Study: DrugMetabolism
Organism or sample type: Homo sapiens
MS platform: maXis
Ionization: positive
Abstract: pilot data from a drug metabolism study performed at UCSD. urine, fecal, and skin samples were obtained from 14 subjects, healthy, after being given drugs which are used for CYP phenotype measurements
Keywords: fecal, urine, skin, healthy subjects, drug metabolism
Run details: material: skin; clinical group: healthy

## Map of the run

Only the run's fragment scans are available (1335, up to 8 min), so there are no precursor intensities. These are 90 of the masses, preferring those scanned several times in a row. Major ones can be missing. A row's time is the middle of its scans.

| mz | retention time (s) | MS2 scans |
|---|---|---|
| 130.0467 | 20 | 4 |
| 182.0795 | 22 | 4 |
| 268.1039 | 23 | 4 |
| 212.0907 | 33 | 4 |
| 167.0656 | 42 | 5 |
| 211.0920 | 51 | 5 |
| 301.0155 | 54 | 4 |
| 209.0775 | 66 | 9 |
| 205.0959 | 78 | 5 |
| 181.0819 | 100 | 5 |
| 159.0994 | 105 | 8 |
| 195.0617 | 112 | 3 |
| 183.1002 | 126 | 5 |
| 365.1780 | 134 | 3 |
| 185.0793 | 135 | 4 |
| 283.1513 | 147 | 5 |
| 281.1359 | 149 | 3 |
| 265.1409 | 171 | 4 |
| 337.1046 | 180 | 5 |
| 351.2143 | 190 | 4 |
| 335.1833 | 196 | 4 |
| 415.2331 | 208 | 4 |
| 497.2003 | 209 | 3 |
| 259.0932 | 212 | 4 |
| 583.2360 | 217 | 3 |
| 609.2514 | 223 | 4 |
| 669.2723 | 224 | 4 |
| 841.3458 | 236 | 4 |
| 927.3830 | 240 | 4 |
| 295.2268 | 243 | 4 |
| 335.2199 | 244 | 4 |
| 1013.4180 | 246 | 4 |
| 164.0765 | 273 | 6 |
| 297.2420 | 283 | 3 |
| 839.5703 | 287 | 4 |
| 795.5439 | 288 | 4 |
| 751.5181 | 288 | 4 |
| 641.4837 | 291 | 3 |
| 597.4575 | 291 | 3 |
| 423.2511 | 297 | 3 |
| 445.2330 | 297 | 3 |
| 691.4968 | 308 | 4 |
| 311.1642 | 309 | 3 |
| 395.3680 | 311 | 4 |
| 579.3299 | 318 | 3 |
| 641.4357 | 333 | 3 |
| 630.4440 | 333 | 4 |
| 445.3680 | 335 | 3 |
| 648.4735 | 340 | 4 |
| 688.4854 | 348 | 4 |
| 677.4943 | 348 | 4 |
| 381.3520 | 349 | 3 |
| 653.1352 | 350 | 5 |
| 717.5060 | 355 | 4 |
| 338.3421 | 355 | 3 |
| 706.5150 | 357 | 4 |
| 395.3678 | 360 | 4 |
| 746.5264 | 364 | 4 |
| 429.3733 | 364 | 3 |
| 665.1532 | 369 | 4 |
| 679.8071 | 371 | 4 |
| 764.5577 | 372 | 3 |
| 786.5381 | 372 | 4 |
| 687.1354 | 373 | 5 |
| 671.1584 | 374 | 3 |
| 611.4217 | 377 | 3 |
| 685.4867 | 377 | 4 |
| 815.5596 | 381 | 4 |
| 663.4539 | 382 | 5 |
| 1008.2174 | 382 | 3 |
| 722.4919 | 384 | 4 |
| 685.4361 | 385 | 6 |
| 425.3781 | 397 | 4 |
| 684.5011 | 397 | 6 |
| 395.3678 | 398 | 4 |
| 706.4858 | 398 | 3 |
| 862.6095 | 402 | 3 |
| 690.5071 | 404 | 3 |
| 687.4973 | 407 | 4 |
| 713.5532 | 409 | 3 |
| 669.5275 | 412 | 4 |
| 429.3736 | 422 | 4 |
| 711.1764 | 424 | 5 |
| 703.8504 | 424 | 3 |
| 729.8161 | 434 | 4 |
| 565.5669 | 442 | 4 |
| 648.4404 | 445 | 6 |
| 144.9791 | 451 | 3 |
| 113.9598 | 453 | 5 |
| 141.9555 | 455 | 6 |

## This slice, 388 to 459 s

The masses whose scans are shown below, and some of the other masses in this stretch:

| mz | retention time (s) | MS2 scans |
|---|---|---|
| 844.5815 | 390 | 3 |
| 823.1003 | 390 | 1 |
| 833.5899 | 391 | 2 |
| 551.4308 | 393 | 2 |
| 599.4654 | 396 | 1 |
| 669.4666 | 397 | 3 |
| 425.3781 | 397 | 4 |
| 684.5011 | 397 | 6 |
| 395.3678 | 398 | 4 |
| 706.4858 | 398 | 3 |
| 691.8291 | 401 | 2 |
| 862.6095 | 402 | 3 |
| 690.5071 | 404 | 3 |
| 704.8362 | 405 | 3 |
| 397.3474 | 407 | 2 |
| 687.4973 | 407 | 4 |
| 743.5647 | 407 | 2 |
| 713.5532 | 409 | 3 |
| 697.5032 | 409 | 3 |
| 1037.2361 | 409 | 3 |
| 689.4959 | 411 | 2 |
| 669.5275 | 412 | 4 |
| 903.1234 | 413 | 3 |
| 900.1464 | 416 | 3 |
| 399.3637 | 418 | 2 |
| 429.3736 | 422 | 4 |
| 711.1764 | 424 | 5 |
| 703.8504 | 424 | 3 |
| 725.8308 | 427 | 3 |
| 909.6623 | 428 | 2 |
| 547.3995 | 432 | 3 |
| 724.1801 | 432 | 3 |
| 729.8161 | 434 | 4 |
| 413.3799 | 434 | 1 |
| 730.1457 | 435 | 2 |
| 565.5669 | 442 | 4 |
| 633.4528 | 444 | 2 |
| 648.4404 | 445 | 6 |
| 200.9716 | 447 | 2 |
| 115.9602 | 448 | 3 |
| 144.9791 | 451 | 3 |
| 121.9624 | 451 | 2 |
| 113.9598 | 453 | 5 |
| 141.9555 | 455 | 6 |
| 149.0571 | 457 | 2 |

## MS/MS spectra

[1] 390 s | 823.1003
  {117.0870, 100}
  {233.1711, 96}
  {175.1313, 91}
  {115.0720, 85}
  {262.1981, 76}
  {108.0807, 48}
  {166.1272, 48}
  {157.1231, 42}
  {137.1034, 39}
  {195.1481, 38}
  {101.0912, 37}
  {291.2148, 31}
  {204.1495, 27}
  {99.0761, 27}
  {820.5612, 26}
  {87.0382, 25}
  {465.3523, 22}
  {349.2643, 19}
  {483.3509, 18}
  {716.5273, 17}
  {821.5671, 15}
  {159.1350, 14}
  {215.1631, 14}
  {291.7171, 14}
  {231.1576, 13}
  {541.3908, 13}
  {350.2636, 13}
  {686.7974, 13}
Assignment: Low-mass fragments fit 157.1231 C9H17O2+, 108.0807 C7H10N+.

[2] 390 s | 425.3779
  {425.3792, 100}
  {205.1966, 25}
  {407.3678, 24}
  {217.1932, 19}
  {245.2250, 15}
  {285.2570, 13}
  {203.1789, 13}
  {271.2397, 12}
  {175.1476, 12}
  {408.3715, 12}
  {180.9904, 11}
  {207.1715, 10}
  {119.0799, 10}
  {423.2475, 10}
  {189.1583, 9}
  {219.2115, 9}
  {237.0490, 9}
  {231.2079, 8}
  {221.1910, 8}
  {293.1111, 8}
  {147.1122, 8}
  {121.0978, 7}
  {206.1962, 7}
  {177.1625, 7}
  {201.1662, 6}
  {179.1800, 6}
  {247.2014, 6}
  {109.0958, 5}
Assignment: Neutral losses: H2O to 407.3678. Assigned product ions: 407.3678 C30H47+, 245.2250 C18H29+, 217.1932 C16H25+. Ion formula C30H49O+; adduct and structure open.
Ranked candidates for C30H52O3 [M+H-2H2O]+: Protopanaxadiol, CC(C)=CCCC(C)(O)C1CCC2(C)C1C(O)CC1C3(C)CCC(O)C(C)(C)C3CCC12C (0.26) | none of these (0.74)

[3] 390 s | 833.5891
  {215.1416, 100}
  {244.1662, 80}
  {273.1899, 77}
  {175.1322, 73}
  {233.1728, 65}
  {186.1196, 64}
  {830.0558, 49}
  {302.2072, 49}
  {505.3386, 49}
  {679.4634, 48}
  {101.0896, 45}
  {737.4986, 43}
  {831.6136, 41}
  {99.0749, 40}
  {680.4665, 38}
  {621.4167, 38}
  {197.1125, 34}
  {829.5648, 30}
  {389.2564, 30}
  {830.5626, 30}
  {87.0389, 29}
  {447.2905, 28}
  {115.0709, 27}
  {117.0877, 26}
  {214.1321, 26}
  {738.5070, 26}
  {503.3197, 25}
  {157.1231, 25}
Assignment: Tentatively the lipid PC 40:7 (C48H82NO8P, [M+H]+). What was isolated is the M+1 isotope of that ion.

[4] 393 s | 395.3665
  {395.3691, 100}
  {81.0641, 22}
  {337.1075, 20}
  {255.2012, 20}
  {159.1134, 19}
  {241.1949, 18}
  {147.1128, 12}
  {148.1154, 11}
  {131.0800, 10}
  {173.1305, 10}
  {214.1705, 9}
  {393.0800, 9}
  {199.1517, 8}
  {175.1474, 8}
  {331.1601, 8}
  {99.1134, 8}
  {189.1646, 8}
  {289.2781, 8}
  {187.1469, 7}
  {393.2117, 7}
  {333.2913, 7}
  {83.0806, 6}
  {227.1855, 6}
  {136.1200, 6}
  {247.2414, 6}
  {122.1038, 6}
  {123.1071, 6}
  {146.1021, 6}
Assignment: Ion formula C29H47+; adduct and structure open. A better scan would help confirm this.

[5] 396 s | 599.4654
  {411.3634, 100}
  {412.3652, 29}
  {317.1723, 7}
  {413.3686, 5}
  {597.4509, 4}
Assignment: Likely formula C38H62O5 ([M+H]+, ion C38H63O5+).
Ranked candidates for C38H62O5 [M+H]+: CCC(CCC(C)C1CCC2C3C(=O)C=C4CC(OC(=O)CCCCCCCC(=O)O)CCC4(C)C3CCC12C)C(C)C (in silico) (0.15) | none of these (0.85)

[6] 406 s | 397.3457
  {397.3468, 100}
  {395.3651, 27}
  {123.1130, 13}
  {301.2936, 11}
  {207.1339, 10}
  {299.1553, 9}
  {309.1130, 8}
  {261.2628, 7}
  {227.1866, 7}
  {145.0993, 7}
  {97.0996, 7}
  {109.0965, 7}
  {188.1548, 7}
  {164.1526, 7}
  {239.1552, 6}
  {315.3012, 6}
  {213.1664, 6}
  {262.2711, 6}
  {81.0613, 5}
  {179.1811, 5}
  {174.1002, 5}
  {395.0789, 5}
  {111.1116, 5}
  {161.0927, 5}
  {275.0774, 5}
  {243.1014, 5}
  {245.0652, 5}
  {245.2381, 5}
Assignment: Tentative composition C28H45O+. A better scan would help confirm this.

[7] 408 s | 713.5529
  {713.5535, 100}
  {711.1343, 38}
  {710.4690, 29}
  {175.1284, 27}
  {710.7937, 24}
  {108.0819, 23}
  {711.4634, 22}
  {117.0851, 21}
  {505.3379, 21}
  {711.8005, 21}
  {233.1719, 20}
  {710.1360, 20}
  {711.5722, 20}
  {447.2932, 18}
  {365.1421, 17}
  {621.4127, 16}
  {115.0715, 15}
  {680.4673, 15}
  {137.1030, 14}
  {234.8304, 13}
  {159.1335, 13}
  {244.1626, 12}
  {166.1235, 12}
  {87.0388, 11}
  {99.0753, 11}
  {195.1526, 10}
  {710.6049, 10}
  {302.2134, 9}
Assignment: Low-mass fragments fit 166.1235 C10H16NO+, 108.0819 C7H10N+.

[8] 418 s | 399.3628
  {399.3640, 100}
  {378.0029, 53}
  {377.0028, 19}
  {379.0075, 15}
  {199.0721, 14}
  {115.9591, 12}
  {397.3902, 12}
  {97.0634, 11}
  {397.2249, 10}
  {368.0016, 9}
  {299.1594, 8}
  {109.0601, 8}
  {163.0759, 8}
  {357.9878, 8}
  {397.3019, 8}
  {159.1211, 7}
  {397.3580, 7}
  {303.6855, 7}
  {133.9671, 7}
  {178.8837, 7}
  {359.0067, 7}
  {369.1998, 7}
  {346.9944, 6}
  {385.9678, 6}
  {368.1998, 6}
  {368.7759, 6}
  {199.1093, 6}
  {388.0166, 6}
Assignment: Tentative composition C28H47O+. A better scan would help confirm this.

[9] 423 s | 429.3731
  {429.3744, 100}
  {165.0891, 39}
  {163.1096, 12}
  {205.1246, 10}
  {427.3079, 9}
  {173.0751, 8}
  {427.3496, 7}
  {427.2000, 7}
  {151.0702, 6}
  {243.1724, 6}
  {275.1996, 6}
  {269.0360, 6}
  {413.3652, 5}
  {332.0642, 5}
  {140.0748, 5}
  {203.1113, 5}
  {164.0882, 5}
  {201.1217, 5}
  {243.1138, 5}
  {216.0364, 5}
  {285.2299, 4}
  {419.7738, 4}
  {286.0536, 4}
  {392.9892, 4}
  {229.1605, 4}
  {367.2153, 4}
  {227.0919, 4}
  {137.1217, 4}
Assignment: Fragments: 275.1996 C18H27O2+, 243.1724 C17H23O+, 165.0891 C10H13O2+, 163.1096 C11H15O+. Tentative composition C29H49O2+.

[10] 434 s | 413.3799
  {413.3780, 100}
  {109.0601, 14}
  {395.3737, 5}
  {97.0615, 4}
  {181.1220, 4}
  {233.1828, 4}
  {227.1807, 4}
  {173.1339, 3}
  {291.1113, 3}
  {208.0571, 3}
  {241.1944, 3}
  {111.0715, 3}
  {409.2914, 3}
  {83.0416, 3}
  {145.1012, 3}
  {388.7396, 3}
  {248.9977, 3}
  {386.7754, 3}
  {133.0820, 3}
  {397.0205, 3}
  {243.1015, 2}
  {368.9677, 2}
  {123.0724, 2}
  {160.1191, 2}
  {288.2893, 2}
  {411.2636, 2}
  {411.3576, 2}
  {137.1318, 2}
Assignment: Tentative composition C29H49O+. A better scan would help confirm this.

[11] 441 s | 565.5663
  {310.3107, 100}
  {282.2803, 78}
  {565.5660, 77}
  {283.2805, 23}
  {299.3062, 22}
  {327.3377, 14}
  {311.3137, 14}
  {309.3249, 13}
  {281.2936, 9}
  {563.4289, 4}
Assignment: [M+H]+ of C36H72N2O2; probably N-[2-(hexadecanoylamino)ethyl]octadecanamide, CCCCCCCCCCCCCCCCCC(=O)NCCNC(=O)CCCCCCCCCCCCCCC or a near isomer.

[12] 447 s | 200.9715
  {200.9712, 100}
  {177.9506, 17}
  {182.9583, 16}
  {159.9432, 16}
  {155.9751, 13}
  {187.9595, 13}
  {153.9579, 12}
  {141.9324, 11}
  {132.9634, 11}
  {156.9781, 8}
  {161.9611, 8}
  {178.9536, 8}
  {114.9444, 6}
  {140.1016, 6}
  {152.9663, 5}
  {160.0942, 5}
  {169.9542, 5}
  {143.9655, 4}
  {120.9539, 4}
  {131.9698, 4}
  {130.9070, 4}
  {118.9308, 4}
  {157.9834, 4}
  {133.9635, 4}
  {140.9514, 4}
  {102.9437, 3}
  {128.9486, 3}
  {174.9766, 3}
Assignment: Reads as inorganic or metal-containing ion. A better scan would help confirm this.

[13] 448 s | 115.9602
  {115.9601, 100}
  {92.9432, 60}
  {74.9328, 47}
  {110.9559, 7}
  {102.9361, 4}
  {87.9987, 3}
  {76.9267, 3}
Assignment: Reads as inorganic or metal-containing ion.

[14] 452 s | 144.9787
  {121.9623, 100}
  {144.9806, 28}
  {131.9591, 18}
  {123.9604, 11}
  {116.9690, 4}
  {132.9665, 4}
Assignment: Reads as inorganic or metal-containing ion.

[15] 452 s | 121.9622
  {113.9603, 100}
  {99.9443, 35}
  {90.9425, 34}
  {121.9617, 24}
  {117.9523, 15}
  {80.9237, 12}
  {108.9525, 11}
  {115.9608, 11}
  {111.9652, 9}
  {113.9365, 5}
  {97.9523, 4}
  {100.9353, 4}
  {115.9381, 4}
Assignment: Reads as inorganic or metal-containing ion.

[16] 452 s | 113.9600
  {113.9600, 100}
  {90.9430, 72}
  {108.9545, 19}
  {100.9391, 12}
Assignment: Reads as inorganic or metal-containing ion.

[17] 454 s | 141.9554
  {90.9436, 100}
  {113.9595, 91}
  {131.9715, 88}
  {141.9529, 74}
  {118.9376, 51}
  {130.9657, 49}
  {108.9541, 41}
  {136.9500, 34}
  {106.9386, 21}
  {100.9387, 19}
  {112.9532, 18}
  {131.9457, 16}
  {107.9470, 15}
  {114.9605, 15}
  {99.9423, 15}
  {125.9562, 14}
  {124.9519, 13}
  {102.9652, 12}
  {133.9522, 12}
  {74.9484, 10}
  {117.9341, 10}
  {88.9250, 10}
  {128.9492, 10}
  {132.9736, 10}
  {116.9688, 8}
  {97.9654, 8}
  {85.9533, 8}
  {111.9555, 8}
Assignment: Reads as inorganic or metal-containing ion.

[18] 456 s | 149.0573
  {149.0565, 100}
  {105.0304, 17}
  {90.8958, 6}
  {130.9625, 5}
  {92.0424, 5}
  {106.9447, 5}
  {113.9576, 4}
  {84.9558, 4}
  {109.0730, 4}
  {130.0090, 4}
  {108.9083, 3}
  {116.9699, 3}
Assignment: Tentative composition C7H10NaO2+.

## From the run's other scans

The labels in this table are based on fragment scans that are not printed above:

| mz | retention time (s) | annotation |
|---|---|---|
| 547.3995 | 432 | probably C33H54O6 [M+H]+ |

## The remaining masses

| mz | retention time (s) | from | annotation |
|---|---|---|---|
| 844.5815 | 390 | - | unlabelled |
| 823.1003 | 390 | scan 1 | unlabelled |
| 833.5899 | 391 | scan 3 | perhaps an isotope peak of C48H83NO8P+ |
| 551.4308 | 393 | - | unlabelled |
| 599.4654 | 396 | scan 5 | probably C38H62O5 [M+H]+ |
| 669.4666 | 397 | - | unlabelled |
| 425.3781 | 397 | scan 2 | C30H49O+ |
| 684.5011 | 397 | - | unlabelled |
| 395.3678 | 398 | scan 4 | probably C29H47+ |
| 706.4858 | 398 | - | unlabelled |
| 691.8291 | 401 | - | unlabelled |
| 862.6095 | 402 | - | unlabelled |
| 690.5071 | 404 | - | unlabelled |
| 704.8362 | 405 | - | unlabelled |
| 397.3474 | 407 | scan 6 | tentatively C28H45O+ |
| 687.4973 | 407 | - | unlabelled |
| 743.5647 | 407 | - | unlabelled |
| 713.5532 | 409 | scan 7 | unlabelled |
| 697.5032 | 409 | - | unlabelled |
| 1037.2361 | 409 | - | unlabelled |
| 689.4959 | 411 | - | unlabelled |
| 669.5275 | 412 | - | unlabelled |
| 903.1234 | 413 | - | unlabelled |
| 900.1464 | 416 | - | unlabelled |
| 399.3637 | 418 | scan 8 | tentatively C28H47O+ |
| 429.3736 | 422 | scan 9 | tentatively C29H49O2+ |
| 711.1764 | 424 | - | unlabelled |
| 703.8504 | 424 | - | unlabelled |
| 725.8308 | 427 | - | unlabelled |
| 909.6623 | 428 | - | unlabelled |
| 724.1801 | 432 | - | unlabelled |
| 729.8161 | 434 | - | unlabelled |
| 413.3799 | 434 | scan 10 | tentatively C29H49O+ |
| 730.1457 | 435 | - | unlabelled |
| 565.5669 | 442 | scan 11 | likely N-[2-(hexadecanoylamino)ethyl]octadecanamide or an isomer, C36H72N2O2 [M+H]+, usually a lab contaminant |
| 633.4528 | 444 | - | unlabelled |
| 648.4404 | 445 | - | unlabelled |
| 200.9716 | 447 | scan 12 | probably an inorganic or metal-containing ion |
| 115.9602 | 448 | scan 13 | probably an inorganic or metal-containing ion |
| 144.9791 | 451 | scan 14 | probably an inorganic or metal-containing ion |
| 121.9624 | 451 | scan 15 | probably an inorganic or metal-containing ion |
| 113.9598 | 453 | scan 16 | probably an inorganic or metal-containing ion |
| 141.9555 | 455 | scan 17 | probably an inorganic or metal-containing ion |
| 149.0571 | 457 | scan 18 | tentatively C7H10NaO2+ |